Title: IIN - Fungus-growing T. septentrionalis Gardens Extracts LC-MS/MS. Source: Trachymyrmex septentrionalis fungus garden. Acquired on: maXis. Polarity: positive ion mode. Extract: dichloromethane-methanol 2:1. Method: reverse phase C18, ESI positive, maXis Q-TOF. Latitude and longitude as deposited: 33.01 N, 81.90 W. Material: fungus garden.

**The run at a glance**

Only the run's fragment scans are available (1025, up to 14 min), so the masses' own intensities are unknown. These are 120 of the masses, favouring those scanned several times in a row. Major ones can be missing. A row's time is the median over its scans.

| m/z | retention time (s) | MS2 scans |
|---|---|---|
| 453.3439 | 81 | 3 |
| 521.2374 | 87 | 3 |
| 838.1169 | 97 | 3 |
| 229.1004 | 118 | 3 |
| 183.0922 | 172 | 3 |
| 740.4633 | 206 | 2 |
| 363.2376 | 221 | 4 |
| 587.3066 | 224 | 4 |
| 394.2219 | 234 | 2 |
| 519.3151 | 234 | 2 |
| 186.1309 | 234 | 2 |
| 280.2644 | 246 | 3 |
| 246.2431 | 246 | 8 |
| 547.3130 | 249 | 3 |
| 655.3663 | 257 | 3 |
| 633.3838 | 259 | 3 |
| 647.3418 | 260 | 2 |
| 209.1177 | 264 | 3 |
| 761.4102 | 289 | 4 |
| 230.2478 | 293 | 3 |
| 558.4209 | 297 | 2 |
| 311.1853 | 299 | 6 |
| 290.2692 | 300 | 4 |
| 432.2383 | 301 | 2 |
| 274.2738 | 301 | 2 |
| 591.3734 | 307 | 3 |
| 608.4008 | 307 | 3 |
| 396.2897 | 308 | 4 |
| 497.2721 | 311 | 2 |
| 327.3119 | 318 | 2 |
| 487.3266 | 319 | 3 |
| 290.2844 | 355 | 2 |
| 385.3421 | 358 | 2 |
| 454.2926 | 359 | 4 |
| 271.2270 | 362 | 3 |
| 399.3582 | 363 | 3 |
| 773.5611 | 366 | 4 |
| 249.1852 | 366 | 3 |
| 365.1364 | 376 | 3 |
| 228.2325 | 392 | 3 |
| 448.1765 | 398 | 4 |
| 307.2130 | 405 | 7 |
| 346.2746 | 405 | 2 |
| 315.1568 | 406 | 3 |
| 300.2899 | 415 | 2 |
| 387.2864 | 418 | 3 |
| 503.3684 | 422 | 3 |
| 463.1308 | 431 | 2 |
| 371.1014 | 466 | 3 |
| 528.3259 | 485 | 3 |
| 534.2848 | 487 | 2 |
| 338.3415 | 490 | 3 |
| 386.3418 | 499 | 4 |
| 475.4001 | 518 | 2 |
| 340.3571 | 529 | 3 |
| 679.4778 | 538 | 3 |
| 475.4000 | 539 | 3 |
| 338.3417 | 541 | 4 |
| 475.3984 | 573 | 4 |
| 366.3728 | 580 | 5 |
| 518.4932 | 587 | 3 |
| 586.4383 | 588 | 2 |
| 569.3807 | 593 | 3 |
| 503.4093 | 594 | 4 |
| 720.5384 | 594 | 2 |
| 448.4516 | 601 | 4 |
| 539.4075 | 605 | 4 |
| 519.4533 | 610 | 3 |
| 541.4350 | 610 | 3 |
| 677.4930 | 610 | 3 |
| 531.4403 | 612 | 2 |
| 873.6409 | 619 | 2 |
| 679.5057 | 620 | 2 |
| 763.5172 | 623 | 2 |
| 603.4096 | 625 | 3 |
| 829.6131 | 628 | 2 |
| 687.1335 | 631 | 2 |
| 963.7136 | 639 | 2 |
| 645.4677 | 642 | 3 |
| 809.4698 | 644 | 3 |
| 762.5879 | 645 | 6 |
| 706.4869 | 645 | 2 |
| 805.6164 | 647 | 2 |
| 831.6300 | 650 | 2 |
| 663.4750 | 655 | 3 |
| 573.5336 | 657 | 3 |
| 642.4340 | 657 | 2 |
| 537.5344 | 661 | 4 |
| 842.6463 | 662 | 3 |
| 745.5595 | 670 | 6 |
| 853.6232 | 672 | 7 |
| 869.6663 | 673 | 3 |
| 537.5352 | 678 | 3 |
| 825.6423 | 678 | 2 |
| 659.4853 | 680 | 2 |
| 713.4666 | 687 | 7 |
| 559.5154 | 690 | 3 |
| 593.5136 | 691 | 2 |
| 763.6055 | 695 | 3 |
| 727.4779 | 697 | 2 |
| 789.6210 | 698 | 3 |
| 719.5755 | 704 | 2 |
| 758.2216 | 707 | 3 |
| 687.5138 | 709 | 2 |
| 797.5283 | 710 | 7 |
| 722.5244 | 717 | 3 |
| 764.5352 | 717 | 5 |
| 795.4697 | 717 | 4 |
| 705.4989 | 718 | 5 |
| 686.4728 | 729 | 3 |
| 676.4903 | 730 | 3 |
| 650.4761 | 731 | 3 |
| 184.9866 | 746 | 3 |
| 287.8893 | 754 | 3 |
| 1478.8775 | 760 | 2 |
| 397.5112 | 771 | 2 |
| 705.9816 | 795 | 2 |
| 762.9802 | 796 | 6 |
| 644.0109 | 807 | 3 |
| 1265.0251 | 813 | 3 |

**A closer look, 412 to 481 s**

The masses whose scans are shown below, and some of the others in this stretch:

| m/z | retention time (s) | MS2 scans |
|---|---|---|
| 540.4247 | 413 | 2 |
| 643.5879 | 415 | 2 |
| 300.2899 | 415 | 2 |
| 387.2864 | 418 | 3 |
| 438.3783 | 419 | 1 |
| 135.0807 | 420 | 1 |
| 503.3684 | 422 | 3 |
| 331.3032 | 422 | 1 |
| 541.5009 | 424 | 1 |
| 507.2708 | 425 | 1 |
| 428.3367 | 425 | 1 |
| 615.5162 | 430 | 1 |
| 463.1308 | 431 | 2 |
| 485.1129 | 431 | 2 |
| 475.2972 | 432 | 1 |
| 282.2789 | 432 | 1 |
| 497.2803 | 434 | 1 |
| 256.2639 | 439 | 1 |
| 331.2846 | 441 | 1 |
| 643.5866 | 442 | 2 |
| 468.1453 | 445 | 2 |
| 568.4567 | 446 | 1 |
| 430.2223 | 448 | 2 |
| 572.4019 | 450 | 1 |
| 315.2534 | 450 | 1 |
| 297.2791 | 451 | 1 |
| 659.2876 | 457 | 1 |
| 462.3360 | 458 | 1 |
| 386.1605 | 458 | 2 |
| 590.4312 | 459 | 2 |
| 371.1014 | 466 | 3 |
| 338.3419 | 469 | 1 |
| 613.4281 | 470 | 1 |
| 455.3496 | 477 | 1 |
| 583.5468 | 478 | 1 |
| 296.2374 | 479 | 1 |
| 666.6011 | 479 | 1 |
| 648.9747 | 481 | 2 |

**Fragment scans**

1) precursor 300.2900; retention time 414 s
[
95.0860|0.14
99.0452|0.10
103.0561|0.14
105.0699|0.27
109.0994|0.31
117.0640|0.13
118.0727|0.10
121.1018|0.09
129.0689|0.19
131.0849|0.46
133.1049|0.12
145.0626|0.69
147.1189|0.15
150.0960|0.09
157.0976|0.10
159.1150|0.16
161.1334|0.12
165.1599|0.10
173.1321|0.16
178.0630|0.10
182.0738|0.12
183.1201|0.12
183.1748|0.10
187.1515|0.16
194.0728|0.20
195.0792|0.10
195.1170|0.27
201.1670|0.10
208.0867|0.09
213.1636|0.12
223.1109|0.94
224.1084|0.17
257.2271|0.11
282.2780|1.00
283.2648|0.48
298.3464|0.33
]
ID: The ion is C18H38NO2+. Much of the strong signal is not assigned to this ion.

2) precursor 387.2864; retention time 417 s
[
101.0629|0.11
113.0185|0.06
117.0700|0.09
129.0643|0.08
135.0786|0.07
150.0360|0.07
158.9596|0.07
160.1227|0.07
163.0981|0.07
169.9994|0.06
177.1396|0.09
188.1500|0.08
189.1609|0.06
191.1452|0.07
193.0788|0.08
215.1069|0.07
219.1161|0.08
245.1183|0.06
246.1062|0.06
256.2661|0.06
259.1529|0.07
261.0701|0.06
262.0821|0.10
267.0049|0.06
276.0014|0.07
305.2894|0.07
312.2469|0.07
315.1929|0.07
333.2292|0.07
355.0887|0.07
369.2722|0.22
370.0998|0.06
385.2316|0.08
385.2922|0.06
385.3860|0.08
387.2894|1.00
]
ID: Best ion formula, uncertain: C25H39O3+. This spectrum alone may not be enough to confirm it.

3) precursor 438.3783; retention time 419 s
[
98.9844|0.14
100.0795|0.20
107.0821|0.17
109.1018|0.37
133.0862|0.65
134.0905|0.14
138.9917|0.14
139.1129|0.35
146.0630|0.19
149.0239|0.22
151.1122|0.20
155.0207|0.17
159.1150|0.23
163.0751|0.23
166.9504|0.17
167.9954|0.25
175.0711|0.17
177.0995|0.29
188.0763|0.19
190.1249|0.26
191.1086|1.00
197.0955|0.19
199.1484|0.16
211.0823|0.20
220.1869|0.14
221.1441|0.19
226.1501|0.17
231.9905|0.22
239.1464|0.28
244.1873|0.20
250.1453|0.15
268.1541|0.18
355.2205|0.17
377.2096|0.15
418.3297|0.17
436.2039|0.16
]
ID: Best ion formula, uncertain: C23H52NO6+. This spectrum alone may not be enough to confirm it. Much of the strong signal is not assigned to this ion.

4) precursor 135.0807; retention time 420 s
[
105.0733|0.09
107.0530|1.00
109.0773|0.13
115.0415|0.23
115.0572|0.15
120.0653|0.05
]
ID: Best ion formula, uncertain: C9H11O+. Much of the strong signal is not assigned to this ion.

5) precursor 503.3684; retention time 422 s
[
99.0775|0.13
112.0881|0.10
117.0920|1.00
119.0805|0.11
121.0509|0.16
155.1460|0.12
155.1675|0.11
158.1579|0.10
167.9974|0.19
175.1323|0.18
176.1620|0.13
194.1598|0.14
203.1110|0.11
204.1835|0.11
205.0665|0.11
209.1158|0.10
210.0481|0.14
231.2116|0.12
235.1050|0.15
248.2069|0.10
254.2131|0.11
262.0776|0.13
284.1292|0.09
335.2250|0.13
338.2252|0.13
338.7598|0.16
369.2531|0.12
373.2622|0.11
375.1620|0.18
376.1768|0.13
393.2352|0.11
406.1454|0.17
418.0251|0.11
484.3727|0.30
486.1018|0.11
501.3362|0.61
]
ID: By mass alone: 119.0805 C4H11N2O2+, 117.0920 C6H13O2+. No formula scored well. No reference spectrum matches.

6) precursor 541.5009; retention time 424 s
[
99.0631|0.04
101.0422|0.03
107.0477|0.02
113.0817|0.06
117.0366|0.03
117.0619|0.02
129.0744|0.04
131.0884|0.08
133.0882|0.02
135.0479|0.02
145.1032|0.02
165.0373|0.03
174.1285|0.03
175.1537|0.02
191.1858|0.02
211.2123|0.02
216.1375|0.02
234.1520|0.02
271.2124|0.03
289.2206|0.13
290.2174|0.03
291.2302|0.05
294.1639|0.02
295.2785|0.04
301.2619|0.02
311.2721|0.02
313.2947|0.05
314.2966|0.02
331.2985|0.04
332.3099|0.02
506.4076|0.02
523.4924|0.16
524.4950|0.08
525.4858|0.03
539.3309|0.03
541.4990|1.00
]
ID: Precursor loses H2O to 523.4924. By mass alone: 174.1285 C12H16N+. Ranked ion formulas (unconfirmed): C34H69O2S+, score 0.11. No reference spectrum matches.

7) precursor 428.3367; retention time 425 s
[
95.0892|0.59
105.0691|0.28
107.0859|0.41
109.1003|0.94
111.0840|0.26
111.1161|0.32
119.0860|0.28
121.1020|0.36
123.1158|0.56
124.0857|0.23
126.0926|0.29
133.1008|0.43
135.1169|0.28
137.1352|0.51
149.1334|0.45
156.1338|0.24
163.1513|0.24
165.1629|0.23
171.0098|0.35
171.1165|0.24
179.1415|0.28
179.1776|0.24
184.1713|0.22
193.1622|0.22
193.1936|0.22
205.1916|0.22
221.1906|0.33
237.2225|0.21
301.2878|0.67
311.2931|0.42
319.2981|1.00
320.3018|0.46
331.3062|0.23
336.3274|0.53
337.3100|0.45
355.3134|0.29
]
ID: Best ion formula, uncertain: C24H46NO5+.
Assigned peaks: 105.0691: C8H9+; 107.0859: C8H11+; 109.1003: C8H13+; 111.1161: C8H15+; 119.0860: C9H11+; 121.1020: C9H13+; 123.1158: C9H15+; 126.0926: C7H12NO+; 133.1008: C10H13+; 135.1169: C10H15+; 149.1334: C11H17+; 165.1629: C12H21+; 171.1165: C13H15+; 179.1415: C12H19O+; 193.1936: C14H25+; 221.1906: C15H25O+; 237.2225: C16H29O+; 301.2878: C22H37+; 311.2931: C20H39O2+; 319.2981: C22H39O+; 336.3274: C22H42NO+; 337.3100: C22H41O2+

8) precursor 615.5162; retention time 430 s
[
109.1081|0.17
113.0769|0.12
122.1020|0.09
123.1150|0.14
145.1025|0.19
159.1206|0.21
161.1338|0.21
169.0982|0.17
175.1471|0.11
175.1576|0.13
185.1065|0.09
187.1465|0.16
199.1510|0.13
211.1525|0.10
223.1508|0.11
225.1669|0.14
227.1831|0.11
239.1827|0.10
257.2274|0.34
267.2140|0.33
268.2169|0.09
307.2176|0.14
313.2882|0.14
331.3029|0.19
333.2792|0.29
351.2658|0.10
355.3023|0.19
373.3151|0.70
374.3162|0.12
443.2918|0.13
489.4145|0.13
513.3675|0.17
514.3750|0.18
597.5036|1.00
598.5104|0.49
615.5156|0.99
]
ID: Precursor loses H2O to 597.5036. No formula scored well. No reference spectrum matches.

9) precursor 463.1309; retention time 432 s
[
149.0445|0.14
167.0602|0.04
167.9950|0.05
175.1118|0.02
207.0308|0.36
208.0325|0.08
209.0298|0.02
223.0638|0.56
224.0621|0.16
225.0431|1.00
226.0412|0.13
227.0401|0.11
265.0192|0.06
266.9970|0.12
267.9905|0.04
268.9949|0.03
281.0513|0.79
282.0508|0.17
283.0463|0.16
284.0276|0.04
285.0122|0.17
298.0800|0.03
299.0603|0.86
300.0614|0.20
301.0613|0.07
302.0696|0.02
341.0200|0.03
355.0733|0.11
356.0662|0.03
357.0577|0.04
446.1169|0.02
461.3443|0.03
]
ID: No formula scored well. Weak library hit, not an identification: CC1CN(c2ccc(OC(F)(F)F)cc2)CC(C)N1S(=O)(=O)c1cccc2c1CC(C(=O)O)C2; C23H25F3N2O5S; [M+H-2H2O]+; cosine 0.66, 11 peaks.

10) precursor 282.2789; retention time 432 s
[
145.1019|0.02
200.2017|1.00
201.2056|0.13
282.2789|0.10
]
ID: C18H36NO+; most likely C18H35NO as [M+H]+. No structure assigned.
Chance of each structure for C18H35NO [M+H]+: N-cyclohexyldodecanamide, CCCCCCCCCCCC(=O)NC1CCCCC1 46%; none of these 54%
Assigned peaks: 200.2017: C12H26NO+; 282.2789: C18H36NO+ precursor

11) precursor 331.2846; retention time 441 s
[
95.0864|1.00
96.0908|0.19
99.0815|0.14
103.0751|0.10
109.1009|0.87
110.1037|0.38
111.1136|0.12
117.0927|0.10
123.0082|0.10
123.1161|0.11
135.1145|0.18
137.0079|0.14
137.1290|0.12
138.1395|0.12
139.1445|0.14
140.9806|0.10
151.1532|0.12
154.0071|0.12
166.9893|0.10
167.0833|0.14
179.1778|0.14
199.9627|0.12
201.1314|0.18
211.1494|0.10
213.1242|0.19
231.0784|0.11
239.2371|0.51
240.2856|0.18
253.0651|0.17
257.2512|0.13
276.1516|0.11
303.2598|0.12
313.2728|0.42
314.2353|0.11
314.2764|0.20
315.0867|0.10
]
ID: Tentatively the lipid MG 16:0 (C19H38O4, [M+H]+).

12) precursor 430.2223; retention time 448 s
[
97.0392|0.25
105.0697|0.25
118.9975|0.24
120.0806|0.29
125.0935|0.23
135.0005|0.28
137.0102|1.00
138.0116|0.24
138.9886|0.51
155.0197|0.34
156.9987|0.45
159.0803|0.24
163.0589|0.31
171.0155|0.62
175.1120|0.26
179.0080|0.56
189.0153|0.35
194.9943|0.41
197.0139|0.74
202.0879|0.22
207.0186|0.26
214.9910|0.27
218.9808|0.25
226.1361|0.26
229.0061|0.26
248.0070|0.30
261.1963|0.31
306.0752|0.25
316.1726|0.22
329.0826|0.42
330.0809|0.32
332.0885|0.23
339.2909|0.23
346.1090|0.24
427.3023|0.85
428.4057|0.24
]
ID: By mass alone: 120.0806 C8H10N+, 105.0697 C8H9+. Possible markers: 120.0806 (phenylalanine immonium). No formula scored well. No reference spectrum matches.

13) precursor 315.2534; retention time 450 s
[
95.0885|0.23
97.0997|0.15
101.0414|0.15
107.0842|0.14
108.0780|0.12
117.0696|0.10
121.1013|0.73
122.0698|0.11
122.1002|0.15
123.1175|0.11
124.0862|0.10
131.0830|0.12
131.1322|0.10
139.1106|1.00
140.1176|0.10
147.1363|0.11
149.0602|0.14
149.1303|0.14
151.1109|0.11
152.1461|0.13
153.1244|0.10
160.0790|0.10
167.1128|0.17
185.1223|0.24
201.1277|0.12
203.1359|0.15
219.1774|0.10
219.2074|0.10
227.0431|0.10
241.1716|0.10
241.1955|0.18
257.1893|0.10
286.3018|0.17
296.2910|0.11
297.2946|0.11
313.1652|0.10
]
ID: Best ion formula, uncertain: C18H35O4+. Much of the strong signal is not assigned to this ion.

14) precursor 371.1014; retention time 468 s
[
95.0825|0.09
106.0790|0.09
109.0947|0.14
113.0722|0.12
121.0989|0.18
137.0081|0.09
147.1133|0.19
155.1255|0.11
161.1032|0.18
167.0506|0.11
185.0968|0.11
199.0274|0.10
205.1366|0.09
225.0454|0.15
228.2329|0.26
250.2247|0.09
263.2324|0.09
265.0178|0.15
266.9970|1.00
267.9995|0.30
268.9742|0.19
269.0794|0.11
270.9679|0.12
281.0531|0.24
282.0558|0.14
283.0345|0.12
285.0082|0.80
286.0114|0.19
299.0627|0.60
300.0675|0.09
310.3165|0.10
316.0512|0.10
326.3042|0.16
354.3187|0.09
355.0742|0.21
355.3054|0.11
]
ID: Precursor loses C6H10O4 to 225.0454. By mass alone: 113.0722 C5H9N2O+. No formula scored well. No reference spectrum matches.

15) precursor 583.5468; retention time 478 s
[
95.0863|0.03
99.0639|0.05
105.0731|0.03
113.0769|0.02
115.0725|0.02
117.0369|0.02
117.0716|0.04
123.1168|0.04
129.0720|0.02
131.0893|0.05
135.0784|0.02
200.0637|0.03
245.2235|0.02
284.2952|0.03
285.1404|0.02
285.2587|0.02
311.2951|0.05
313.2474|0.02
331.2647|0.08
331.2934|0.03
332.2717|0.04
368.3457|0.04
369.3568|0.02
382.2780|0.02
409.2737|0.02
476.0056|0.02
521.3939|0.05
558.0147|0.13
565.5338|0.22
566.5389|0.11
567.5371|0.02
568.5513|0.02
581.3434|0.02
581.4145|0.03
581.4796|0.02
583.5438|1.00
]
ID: Precursor loses H2O to 565.5338. By mass alone: 123.1168 C9H15+, 95.0863 C7H11+. No formula scored well. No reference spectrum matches.

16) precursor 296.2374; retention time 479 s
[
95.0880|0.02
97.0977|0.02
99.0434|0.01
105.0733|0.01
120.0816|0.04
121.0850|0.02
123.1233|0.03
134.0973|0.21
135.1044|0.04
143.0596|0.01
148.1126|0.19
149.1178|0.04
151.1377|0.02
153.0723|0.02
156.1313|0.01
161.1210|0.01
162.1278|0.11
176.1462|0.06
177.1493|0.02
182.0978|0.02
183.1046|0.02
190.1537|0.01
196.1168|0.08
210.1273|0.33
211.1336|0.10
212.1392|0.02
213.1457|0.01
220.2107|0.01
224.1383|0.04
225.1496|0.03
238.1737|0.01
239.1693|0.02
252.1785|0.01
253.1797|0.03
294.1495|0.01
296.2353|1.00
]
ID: C21H30N+; most likely C21H29N as [M+H]+. No structure assigned.
Assigned peaks: 120.0816: C8H10N+; 134.0973: C9H12N+; 148.1126: C10H14N+; 162.1278: C11H16N+; 182.0978: C13H12N+; 210.1273: C15H16N+; 296.2353: C21H30N+ precursor

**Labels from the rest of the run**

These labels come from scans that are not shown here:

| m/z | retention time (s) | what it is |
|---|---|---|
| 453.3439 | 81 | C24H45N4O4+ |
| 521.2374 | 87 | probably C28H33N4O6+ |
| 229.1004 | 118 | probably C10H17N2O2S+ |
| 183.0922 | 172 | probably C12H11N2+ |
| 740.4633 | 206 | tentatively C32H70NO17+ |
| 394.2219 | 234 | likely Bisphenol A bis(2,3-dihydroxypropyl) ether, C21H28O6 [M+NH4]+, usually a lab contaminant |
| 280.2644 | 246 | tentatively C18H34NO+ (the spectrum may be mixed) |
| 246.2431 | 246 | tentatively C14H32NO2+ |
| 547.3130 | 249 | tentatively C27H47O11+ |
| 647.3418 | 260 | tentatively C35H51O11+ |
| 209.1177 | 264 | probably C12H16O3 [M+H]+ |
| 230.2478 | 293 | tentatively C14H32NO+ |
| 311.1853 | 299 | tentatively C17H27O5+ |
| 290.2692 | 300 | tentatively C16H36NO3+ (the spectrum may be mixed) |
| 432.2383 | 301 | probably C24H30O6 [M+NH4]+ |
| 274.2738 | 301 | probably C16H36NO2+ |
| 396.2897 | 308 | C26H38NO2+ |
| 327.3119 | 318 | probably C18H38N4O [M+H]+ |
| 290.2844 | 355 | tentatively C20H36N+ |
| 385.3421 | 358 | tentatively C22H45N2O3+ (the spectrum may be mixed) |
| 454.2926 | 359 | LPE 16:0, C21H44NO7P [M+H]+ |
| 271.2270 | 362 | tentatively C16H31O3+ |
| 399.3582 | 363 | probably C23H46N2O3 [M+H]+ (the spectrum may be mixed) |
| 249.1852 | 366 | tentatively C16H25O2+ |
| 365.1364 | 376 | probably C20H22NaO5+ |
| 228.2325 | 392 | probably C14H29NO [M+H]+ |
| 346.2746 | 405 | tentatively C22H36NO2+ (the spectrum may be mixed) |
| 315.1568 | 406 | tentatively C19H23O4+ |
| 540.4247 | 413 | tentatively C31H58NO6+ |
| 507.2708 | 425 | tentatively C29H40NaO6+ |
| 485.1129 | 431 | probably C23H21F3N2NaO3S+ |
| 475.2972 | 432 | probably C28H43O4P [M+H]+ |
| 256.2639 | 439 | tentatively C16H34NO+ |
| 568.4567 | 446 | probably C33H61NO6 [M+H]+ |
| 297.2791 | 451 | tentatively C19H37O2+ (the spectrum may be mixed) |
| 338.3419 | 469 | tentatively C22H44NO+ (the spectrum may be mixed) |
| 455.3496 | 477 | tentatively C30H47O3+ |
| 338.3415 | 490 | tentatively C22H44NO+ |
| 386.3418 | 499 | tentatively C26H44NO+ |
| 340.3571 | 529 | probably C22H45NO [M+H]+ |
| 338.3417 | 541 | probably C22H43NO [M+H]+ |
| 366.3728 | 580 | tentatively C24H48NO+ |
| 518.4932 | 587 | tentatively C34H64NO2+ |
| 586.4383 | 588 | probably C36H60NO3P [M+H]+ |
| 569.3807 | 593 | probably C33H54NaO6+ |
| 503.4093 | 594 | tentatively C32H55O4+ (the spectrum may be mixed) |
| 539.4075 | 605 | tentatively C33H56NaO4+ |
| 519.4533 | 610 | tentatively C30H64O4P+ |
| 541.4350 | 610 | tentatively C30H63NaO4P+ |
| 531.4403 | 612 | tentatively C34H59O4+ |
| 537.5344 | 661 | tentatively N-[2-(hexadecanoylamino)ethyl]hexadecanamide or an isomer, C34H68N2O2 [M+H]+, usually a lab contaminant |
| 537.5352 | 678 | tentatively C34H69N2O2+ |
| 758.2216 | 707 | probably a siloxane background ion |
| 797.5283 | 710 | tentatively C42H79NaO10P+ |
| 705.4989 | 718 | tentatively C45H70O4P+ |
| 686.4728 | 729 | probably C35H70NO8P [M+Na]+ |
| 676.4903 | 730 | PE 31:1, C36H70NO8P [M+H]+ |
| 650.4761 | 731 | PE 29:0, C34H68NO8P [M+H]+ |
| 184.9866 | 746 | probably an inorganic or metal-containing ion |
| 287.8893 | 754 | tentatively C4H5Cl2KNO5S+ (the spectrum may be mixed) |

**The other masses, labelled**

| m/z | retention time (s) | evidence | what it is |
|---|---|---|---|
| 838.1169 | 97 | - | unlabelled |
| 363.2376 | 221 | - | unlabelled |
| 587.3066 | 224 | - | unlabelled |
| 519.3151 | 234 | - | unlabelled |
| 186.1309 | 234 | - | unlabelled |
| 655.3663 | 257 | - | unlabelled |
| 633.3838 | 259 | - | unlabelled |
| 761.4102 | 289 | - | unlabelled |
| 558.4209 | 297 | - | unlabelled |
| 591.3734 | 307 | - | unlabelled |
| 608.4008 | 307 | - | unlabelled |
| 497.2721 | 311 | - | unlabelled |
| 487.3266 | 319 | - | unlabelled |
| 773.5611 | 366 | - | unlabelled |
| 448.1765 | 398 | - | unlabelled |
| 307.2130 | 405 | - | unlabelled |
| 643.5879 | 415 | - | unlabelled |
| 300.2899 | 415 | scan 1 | probably C18H38NO2+ (the spectrum may be mixed) |
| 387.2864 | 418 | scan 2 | tentatively C25H39O3+ |
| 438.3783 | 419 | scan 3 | tentatively C23H52NO6+ (the spectrum may be mixed) |
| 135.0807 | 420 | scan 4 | tentatively C9H11O+ (the spectrum may be mixed) |
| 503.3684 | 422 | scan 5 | unlabelled |
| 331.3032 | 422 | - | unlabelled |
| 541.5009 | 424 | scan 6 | unlabelled |
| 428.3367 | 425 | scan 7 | tentatively C24H46NO5+ |
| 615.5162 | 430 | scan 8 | unlabelled |
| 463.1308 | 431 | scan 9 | unlabelled |
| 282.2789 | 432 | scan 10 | probably C18H35NO [M+H]+ |
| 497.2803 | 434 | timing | probably [M+Na]+ of the molecule that gives 475.2972 (C28H43O4P) |
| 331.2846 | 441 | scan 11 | tentatively MG 16:0, C19H38O4 [M+H]+ |
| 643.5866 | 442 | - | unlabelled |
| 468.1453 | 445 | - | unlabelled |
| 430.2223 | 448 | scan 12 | unlabelled |
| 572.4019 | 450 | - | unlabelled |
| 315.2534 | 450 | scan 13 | tentatively C18H35O4+ (the spectrum may be mixed) |
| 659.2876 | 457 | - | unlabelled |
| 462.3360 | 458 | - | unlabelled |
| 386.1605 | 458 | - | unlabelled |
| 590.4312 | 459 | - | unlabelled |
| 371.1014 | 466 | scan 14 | unlabelled |
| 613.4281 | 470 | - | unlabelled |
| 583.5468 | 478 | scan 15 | unlabelled |
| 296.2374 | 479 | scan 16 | probably C21H29N [M+H]+ |
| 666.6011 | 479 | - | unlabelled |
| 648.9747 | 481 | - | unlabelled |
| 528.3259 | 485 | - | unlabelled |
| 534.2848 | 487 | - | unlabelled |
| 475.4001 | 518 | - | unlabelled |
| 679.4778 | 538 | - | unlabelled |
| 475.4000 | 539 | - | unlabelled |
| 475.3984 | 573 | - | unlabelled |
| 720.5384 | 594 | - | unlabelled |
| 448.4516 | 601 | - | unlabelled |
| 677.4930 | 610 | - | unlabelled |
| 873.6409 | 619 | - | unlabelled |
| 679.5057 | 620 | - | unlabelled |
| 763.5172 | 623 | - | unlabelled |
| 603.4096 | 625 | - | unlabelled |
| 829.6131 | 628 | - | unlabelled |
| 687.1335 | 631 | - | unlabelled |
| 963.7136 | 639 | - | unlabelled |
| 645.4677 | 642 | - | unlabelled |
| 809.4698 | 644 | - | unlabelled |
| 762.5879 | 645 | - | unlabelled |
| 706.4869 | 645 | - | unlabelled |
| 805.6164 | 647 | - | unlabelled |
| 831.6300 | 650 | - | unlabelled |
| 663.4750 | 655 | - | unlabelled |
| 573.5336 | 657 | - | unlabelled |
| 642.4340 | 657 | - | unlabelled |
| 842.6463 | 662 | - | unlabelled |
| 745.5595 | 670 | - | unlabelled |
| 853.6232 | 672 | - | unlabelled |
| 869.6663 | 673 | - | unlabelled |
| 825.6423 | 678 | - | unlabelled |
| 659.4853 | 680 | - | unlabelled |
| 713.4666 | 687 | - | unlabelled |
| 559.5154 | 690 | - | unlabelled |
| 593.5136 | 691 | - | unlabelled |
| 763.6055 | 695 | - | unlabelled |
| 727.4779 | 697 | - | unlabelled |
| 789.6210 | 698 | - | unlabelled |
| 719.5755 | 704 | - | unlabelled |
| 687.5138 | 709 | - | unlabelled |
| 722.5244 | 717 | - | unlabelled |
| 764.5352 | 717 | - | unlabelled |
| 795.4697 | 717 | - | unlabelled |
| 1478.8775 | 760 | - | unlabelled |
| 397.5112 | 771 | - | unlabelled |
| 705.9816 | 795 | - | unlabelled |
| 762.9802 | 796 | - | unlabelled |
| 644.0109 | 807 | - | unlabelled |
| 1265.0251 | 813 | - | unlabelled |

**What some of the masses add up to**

- At 432 s, 2 masses probably come from one molecule, C28H43O4P: 475.2972 [M+H]+ and 497.2803 [M+Na]+.